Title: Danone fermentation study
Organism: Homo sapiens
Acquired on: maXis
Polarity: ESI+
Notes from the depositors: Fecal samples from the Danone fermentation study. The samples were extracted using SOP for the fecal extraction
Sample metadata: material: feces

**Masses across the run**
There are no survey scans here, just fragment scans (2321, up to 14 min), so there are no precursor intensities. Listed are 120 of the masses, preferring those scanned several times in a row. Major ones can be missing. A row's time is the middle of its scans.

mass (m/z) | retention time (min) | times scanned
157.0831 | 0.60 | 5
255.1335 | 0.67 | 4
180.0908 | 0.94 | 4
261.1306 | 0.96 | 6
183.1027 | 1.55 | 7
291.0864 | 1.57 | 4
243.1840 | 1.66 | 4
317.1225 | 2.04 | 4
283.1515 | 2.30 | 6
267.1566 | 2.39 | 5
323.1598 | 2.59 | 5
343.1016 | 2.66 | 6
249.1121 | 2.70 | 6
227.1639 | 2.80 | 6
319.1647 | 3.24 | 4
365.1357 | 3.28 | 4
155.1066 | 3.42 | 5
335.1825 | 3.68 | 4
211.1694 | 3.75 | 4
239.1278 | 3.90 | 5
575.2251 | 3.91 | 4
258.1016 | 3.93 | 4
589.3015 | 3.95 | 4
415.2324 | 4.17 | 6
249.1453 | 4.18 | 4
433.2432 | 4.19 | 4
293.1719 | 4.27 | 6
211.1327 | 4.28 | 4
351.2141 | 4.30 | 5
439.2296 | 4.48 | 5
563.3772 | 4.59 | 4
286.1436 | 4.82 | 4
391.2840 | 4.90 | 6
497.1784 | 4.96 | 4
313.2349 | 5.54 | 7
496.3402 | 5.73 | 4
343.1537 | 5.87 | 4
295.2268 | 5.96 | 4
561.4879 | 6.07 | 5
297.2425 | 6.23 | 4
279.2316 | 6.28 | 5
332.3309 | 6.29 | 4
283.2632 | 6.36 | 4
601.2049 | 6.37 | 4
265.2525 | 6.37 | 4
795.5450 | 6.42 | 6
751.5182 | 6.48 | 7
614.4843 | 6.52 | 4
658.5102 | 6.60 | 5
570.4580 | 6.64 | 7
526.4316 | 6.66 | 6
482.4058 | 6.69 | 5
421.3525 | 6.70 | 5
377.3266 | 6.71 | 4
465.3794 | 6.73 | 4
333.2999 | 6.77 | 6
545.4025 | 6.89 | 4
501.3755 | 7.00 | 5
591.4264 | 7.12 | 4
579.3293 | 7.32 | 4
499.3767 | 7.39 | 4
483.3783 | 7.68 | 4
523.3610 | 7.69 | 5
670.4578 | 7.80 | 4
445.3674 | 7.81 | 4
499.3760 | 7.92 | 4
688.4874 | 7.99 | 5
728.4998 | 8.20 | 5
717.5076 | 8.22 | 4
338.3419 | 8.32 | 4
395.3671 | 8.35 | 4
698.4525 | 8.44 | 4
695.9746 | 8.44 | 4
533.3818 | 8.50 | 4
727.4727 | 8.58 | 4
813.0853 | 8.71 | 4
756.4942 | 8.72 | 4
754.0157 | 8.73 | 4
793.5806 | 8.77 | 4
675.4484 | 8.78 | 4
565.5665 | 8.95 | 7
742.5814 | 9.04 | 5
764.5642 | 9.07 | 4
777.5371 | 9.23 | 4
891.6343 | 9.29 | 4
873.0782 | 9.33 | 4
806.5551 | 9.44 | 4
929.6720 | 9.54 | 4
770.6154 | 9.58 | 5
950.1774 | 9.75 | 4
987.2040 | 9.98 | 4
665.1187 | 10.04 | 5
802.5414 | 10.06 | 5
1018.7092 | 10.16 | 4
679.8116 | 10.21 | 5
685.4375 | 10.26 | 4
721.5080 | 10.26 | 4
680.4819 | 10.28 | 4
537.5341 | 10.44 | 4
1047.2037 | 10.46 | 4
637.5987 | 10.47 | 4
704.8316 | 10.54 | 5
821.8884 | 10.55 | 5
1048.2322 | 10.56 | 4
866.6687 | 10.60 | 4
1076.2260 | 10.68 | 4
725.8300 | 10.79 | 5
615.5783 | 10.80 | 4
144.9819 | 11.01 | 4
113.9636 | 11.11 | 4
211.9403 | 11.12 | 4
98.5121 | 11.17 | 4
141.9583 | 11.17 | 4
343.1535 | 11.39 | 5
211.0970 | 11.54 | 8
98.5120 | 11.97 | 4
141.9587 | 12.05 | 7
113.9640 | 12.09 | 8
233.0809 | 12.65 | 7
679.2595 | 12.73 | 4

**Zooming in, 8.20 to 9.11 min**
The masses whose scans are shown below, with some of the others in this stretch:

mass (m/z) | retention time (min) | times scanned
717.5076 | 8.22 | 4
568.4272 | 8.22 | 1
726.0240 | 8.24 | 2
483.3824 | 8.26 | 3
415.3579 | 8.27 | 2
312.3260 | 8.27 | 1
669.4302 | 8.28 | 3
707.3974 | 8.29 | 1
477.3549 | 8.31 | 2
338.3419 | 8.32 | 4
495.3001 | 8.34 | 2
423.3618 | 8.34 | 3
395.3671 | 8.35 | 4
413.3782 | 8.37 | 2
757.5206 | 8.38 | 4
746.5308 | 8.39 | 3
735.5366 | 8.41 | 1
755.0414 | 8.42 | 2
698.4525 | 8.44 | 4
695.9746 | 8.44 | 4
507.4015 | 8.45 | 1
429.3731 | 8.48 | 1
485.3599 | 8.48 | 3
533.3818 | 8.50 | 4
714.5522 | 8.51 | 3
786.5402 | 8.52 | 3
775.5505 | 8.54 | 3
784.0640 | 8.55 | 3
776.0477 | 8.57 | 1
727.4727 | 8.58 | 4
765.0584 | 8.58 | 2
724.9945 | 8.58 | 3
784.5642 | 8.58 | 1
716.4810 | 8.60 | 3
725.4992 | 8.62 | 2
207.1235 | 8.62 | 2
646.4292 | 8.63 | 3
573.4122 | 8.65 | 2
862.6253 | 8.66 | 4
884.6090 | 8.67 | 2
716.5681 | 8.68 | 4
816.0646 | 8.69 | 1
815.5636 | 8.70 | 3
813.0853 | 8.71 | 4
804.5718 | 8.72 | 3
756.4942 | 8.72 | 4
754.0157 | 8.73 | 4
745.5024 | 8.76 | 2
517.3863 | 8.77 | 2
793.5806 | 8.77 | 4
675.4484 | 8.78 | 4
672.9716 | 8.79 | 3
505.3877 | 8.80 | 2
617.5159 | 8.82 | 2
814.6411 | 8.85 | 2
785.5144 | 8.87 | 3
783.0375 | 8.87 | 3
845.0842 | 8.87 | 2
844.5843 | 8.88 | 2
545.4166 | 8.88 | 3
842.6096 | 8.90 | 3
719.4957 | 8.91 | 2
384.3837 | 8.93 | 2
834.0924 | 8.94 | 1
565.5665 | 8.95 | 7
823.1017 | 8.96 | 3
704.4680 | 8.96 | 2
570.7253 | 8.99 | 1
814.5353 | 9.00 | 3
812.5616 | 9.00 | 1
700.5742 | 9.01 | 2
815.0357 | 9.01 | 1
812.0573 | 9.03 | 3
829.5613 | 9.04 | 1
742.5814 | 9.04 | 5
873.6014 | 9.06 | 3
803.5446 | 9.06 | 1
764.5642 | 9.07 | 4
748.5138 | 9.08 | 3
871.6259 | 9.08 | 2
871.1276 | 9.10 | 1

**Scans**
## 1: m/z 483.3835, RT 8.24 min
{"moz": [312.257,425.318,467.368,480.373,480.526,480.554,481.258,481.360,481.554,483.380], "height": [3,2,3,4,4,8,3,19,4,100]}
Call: Best ion formula, uncertain: C32H51O3+. A better scan would help confirm this.

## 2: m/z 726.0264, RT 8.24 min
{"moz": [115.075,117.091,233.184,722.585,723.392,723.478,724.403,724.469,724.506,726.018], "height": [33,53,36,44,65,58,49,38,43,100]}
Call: Small ions: 117.091 C6H13O2+. Formula: undetermined. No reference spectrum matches.

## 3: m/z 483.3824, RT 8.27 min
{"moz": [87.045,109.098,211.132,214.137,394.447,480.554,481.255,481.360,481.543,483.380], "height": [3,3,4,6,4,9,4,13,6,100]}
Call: Best ion formula, uncertain: C32H51O3+. A better scan would help confirm this.

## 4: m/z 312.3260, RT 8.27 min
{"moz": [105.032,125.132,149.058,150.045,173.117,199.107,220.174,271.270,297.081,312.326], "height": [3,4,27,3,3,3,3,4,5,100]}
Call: Best ion formula, uncertain: C20H42NO+. A better scan would help confirm this.

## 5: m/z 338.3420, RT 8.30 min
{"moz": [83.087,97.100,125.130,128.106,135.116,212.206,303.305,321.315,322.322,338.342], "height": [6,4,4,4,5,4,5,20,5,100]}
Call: A weak lead: FA 22:1 amide, C22H43NO, [M+H]+. Estimated probability 0.52.
Peak formulas, by exact mass: 338.342 = C22H44NO+ precursor | 321.315 = C22H41O+ loss of NH3 | 303.305 = C22H39+ loss of H2O + NH3 | 135.116 = C10H15+ | 128.106 = C7H14NO+

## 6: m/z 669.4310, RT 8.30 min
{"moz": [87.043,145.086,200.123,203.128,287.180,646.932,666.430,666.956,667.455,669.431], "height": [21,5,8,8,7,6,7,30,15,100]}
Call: Small ions: 87.043 C4H7O2+. Formula: undetermined. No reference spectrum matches.

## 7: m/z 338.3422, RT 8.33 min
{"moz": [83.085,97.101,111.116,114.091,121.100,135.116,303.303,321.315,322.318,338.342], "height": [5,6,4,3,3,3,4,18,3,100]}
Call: A weak lead: FA 22:1 amide, C22H43NO, [M+H]+. Estimated probability 0.50.
Peak formulas, by exact mass: 338.342 = C22H44NO+ precursor | 321.315 = C22H41O+ loss of NH3 | 303.303 = C22H39+ loss of H2O + NH3 | 135.116 = C10H15+ | 121.100 = C9H13+ | 114.091 = C6H12NO+ | 111.116 = C8H15+ | 97.101 = C7H13+

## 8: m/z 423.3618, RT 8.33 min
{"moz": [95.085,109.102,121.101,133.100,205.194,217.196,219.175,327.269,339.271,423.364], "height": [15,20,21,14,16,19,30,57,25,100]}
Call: Likely formula C30H46O ([M+H]+, ion C30H47O+). Estimated probability 0.83.
Peak formulas, by exact mass: 423.364 = C30H47O+ precursor | 327.269 = C23H35O+ loss of C7H12 | 219.175 = C15H23O+ | 217.196 = C16H25+ | 205.194 = C15H25+ | 121.101 = C9H13+ | 109.102 = C8H13+ | 95.085 = C7H11+

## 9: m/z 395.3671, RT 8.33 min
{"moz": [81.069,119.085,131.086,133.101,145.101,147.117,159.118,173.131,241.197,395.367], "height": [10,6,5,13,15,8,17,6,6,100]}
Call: Best ion formula, uncertain: C29H47+. Estimated probability 0.88.
Peak formulas, by exact mass: 395.367 = C29H47+ precursor | 241.197 = C18H25+ loss of C11H22 | 159.118 = C12H15+ | 147.117 = C11H15+ | 145.101 = C11H13+ | 133.101 = C10H13+ | 131.086 = C10H11+ | 119.085 = C9H11+ | 81.069 = C6H9+
Possible structures (probability): 19% Ikshusterol, CCC(CCC(C)C1CCC2C3C(O)C=C4CC(O)CCC4(C)C3CCC12C)C(C)C as [M+H-2H2O]+ | 4% Stigmast-4-ene-3,6-diol, CCC(CCC(C)C1CCC2C3CC(O)C4=CC(O)CCC4(C)C3CCC12C)C(C)C as [M+H-2H2O]+ | 4% CCC(CCC(C)C1CCC2C3C=CC4=CC=CCC4(C)C3CCC12C)C(C)C as [M+H]+ | 73% not listed

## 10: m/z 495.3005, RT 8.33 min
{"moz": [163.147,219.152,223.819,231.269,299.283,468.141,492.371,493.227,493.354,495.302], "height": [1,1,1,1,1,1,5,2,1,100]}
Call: The ion is C29H45NaO3P+. This ion alone may not settle the call.

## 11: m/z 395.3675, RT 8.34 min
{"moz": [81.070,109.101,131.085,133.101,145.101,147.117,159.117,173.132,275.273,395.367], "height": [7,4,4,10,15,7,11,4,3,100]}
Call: Best ion formula, uncertain: C29H47+. Estimated probability 0.88.
Peak formulas, by exact mass: 395.367 = C29H47+ precursor | 275.273 = C20H35+ loss of C9H12 | 173.132 = C13H17+ | 159.117 = C12H15+ | 147.117 = C11H15+ | 145.101 = C11H13+ | 133.101 = C10H13+ | 131.085 = C10H11+ | 109.101 = C8H13+ | 81.070 = C6H9+
Possible structures (probability): 19% Ikshusterol, CCC(CCC(C)C1CCC2C3C(O)C=C4CC(O)CCC4(C)C3CCC12C)C(C)C as [M+H-2H2O]+ | 4% Stigmast-4-ene-3,6-diol, CCC(CCC(C)C1CCC2C3CC(O)C4=CC(O)CCC4(C)C3CCC12C)C(C)C as [M+H-2H2O]+ | 4% CCC(CCC(C)C1CCC2C3C=CC4=CC=CCC4(C)C3CCC12C)C(C)C as [M+H]+ | 73% not listed

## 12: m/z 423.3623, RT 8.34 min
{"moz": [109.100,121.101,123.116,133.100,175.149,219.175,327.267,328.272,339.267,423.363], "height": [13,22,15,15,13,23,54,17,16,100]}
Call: Likely formula C30H46O ([M+H]+, ion C30H47O+). Estimated probability 0.83.
Peak formulas, by exact mass: 423.363 = C30H47O+ precursor | 339.267 = C24H35O+ loss of C6H12 | 327.267 = C23H35O+ loss of C7H12 | 219.175 = C15H23O+ | 175.149 = C13H19+ | 123.116 = C9H15+ | 121.101 = C9H13+

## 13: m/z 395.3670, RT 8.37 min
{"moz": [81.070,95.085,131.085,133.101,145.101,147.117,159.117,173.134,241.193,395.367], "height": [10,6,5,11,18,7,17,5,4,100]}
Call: Best ion formula, uncertain: C29H47+. Estimated probability 0.88.
Peak formulas, by exact mass: 395.367 = C29H47+ precursor | 159.117 = C12H15+ | 147.117 = C11H15+ | 145.101 = C11H13+ | 133.101 = C10H13+ | 131.085 = C10H11+ | 95.085 = C7H11+ | 81.070 = C6H9+
Possible structures (probability): 19% Ikshusterol, CCC(CCC(C)C1CCC2C3C(O)C=C4CC(O)CCC4(C)C3CCC12C)C(C)C as [M+H-2H2O]+ | 4% Stigmast-4-ene-3,6-diol, CCC(CCC(C)C1CCC2C3CC(O)C4=CC(O)CCC4(C)C3CCC12C)C(C)C as [M+H-2H2O]+ | 4% CCC(CCC(C)C1CCC2C3C=CC4=CC=CCC4(C)C3CCC12C)C(C)C as [M+H]+ | 73% not listed

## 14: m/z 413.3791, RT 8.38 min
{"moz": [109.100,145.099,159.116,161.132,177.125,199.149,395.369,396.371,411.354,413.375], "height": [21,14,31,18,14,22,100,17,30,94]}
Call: Best ion formula, uncertain: C29H49O+. Estimated probability 0.87.
Peak formulas, by exact mass: 413.375 = C29H49O+ precursor | 395.369 = C29H47+ loss of H2O | 199.149 = C15H19+ | 161.132 = C12H17+ | 109.100 = C8H13+
Possible structures for C29H48O [M+H]+ (probability): 6% CCC(CCC(C)C1CCC2C3CC=C4CCCC(O)C4(C)C3CCC12C)=C(C)C | 4% CC=CC(C)CCCC(C)C1CCC2C3CC=C4CC(O)CCC4(C)C3CCC12C | 90% not listed

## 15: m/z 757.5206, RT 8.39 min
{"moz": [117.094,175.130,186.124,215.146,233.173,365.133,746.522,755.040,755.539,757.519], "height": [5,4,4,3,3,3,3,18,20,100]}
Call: Formula: undetermined. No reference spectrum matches.

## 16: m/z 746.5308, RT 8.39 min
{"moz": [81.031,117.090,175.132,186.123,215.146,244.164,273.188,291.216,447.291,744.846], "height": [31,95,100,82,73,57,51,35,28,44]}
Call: Formula: undetermined. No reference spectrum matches.

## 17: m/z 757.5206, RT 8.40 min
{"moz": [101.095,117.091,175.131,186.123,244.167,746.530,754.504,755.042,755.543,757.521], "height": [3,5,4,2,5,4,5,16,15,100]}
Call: Best ion formula, uncertain: C41H75NO9P+. What was isolated is the M+1 isotope of that ion.

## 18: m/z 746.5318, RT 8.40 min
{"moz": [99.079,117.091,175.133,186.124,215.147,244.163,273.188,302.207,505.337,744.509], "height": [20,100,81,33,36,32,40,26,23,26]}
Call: Formula: undetermined. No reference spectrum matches.

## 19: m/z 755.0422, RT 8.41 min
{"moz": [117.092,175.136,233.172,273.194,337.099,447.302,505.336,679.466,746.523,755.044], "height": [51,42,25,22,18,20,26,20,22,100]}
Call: Small ions: 117.092 C6H13O2+. Formula: undetermined. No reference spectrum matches.

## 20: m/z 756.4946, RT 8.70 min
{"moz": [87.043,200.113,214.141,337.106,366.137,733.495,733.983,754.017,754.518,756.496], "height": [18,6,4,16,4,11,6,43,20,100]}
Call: Small ions: 87.043 C4H7O2+. Formula: undetermined. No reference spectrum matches.

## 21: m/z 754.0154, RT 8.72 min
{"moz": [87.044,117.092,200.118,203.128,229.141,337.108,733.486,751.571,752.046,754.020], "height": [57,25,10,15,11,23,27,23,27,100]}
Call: Small ions: 87.044 C4H7O2+. Formula: undetermined. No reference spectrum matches.

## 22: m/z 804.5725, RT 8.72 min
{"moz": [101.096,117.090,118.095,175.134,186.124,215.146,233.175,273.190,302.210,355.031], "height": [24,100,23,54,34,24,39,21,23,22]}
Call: Small ions: 101.096 C6H13O+. Formula: undetermined. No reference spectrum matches.

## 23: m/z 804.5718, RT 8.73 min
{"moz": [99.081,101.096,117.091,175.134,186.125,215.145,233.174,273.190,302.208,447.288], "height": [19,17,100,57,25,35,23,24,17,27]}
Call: Small ions: 99.081 C6H11O+. Formula: undetermined. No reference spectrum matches.

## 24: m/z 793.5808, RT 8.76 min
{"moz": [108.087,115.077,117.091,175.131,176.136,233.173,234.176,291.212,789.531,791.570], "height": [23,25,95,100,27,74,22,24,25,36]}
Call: Formula: undetermined. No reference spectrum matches.

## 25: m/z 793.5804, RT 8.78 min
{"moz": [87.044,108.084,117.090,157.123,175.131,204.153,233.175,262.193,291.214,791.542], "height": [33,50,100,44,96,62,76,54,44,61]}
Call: Small ions: 157.123 C9H17O2+, 87.044 C4H7O2+. Formula: undetermined. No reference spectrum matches.

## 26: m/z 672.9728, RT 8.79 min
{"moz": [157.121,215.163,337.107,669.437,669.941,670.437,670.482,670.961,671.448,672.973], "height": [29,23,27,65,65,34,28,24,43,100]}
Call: Formula: undetermined. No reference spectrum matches.

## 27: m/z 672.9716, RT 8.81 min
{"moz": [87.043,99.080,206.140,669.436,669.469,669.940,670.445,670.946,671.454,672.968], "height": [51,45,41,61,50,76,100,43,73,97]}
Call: Small ions: 87.043 C4H7O2+. Formula: undetermined. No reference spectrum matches.

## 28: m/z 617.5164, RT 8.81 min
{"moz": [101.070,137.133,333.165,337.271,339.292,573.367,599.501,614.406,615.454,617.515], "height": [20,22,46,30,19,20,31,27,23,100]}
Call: Best ion formula, uncertain: C39H69O5+.

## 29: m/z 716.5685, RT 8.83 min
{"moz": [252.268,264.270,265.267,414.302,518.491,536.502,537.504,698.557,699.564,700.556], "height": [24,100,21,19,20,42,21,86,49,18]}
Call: Likely formula C40H77NO9 ([M+H]+, ion C40H78NO9+). Estimated probability 0.94.
Peak formulas, by exact mass: 698.557 = C40H76NO8+ loss of H2O | 536.502 = C34H66NO3+ loss of C6H12O6 | 518.491 = C34H64NO2+ loss of C6H14O7 | 264.270 = C18H34N+ | 252.268 = C17H34N+

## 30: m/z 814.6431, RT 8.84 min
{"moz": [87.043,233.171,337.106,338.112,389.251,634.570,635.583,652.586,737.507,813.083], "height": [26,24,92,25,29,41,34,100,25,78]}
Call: A weak lead: HexCer 40:2;O4, C46H87NO10, [M+H]+.

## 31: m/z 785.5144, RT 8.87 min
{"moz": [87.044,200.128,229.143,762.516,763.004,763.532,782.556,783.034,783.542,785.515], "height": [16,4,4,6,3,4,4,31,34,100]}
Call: Small ions: 87.044 C4H7O2+. Formula: undetermined. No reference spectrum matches.

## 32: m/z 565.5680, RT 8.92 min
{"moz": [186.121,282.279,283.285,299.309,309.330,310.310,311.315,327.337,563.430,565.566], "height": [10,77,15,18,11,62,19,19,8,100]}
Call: [M+H]+ of C36H72N2O2; probably N-[2-(hexadecanoylamino)ethyl]octadecanamide, CCCCCCCCCCCCCCCCCC(=O)NCCNC(=O)CCCCCCCCCCCCCCC or a near isomer. Estimated probability 0.74. Likely class: Fatty Acyls. A better scan would help confirm this.
Peak formulas, by exact mass: 565.566 = C36H73N2O2+ precursor | 327.337 = C20H43N2O+ | 310.310 = C20H40NO+ | 282.279 = C18H36NO+

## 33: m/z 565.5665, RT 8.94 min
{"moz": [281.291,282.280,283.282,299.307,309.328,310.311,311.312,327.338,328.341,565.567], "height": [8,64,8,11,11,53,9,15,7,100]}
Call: [M+H]+ of C36H72N2O2; probably N-[2-(hexadecanoylamino)ethyl]octadecanamide, CCCCCCCCCCCCCCCCCC(=O)NCCNC(=O)CCCCCCCCCCCCCCC or a near isomer. Estimated probability 0.72.
Peak formulas, by exact mass: 565.567 = C36H73N2O2+ precursor | 327.338 = C20H43N2O+ | 310.311 = C20H40NO+ | 309.328 = C20H41N2+ | 299.307 = C18H39N2O+ | 282.280 = C18H36NO+

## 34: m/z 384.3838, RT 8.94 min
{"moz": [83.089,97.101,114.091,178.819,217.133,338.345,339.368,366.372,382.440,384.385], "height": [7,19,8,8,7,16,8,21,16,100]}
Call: The ion is C24H50NO2+.

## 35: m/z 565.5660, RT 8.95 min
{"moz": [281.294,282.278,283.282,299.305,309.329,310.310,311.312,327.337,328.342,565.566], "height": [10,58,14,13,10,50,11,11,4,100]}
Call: [M+H]+ of C36H72N2O2; probably N-[2-(hexadecanoylamino)ethyl]octadecanamide, CCCCCCCCCCCCCCCCCC(=O)NCCNC(=O)CCCCCCCCCCCCCCC or a near isomer. A better scan would help confirm this. Estimated probability 0.74.
Peak formulas, by exact mass: 565.566 = C36H73N2O2+ precursor | 327.337 = C20H43N2O+ | 310.310 = C20H40NO+ | 299.305 = C18H39N2O+ | 282.278 = C18H36NO+ | 281.294 = C18H37N2+

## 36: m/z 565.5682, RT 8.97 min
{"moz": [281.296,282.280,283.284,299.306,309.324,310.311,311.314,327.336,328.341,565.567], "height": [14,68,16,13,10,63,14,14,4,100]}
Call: [M+H]+ of C36H72N2O2; probably N-[2-(hexadecanoylamino)ethyl]octadecanamide, CCCCCCCCCCCCCCCCCC(=O)NCCNC(=O)CCCCCCCCCCCCCCC or a near isomer. Estimated probability 0.73.
Peak formulas, by exact mass: 565.567 = C36H73N2O2+ precursor | 327.336 = C20H43N2O+ | 310.311 = C20H40NO+ | 299.306 = C18H39N2O+ | 282.280 = C18H36NO+ | 281.296 = C18H37N2+

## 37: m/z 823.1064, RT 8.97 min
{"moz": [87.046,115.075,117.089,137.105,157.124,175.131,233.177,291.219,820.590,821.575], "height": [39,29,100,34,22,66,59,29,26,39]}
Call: Formula: undetermined. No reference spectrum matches.

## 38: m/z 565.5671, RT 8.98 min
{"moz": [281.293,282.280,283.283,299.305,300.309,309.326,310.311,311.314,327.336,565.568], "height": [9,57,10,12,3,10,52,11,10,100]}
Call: [M+H]+ of C36H72N2O2; probably N-[2-(hexadecanoylamino)ethyl]octadecanamide, CCCCCCCCCCCCCCCCCC(=O)NCCNC(=O)CCCCCCCCCCCCCCC or a near isomer. Estimated probability 0.73.
Peak formulas, by exact mass: 565.568 = C36H73N2O2+ precursor | 327.336 = C20H43N2O+ | 310.311 = C20H40NO+ | 309.326 = C20H41N2+ | 299.305 = C18H39N2O+ | 282.280 = C18H36NO+

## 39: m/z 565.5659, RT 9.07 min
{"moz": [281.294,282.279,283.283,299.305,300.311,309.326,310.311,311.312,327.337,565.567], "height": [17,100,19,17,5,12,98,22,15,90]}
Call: [M+H]+ of C36H72N2O2; probably N-[2-(hexadecanoylamino)ethyl]octadecanamide, CCCCCCCCCCCCCCCCCC(=O)NCCNC(=O)CCCCCCCCCCCCCCC or a near isomer. Estimated probability 0.73. Likely class: Fatty Acyls.
Peak formulas, by exact mass: 565.567 = C36H73N2O2+ precursor | 327.337 = C20H43N2O+ | 310.311 = C20H40NO+ | 309.326 = C20H41N2+ | 299.305 = C18H39N2O+ | 282.279 = C18H36NO+ | 281.294 = C18H37N2+

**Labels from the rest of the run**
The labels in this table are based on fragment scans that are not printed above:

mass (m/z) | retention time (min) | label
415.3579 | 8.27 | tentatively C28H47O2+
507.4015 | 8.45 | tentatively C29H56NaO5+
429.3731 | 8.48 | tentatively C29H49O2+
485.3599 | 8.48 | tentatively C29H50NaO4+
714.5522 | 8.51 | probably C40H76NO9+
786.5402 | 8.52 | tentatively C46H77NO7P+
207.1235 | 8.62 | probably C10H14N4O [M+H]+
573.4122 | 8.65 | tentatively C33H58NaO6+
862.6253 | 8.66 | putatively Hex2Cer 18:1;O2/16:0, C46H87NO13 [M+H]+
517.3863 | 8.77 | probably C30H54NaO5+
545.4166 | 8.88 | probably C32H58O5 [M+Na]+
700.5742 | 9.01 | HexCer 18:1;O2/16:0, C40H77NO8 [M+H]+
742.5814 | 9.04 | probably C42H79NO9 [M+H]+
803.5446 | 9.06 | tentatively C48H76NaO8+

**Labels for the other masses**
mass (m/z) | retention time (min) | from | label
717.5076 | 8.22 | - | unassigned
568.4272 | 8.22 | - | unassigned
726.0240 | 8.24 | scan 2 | unassigned
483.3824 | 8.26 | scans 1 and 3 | tentatively C32H51O3+
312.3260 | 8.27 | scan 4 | tentatively C20H42NO+
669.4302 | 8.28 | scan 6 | unassigned
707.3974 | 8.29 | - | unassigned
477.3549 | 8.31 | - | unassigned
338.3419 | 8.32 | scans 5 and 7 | tentatively FA 22:1 amide, C22H43NO [M+H]+, usually a lab contaminant
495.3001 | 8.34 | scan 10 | probably C29H45NaO3P+
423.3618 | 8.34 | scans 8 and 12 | probably C30H46O [M+H]+
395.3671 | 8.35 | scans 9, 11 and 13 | tentatively C29H47+
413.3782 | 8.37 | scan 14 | tentatively C29H49O+
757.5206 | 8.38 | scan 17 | perhaps an isotope peak of C41H75NO9P+
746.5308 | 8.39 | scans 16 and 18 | unassigned
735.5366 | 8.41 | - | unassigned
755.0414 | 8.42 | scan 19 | unassigned
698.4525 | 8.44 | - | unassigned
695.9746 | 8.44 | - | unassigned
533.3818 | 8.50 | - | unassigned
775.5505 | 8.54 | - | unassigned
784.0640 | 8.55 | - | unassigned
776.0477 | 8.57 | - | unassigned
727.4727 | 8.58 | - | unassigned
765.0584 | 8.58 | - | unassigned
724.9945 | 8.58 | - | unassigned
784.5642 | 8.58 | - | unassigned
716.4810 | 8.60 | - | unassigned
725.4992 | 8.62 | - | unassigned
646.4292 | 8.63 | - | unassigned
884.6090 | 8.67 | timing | probably [M+Na]+ of the molecule that gives 862.6253 (putatively Hex2Cer 18:1;O2/16:0)
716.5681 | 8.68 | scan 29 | probably C40H77NO9 [M+H]+
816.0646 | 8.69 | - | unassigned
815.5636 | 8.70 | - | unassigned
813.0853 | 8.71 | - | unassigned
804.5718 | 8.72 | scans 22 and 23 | unassigned
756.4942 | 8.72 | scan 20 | unassigned
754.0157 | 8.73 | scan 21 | unassigned
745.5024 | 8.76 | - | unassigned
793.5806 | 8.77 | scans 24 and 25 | unassigned
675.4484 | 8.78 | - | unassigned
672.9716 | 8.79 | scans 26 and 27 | unassigned
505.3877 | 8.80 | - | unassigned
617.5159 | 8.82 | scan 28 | tentatively C39H69O5+
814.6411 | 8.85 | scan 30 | tentatively HexCer 40:2;O4, C46H87NO10 [M+H]+
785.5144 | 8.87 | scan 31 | unassigned
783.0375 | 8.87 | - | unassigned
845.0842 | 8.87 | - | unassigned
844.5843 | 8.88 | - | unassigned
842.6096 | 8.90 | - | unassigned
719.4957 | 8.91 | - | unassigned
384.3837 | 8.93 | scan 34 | probably C24H50NO2+
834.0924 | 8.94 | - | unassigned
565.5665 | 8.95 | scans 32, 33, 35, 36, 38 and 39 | likely N-[2-(hexadecanoylamino)ethyl]octadecanamide or an isomer, C36H72N2O2 [M+H]+, usually a lab contaminant
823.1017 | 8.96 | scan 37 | unassigned
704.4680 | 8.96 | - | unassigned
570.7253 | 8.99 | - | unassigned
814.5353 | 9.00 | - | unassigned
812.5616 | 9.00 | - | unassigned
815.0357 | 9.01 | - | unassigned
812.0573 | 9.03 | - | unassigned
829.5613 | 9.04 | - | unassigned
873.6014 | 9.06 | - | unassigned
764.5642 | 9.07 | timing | probably [M+Na]+ of the molecule that gives 742.5814 (C42H79NO9)
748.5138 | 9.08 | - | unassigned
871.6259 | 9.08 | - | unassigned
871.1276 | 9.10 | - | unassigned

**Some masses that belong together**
- At 8.66 min, 2 masses probably come from one molecule, putatively Hex2Cer 18:1;O2/16:0 (C46H87NO13): 862.6253 [M+H]+ and 884.6090 [M+Na]+.
- At 9.04 min, 2 masses probably come from one molecule, C42H79NO9: 742.5814 [M+H]+ and 764.5642 [M+Na]+.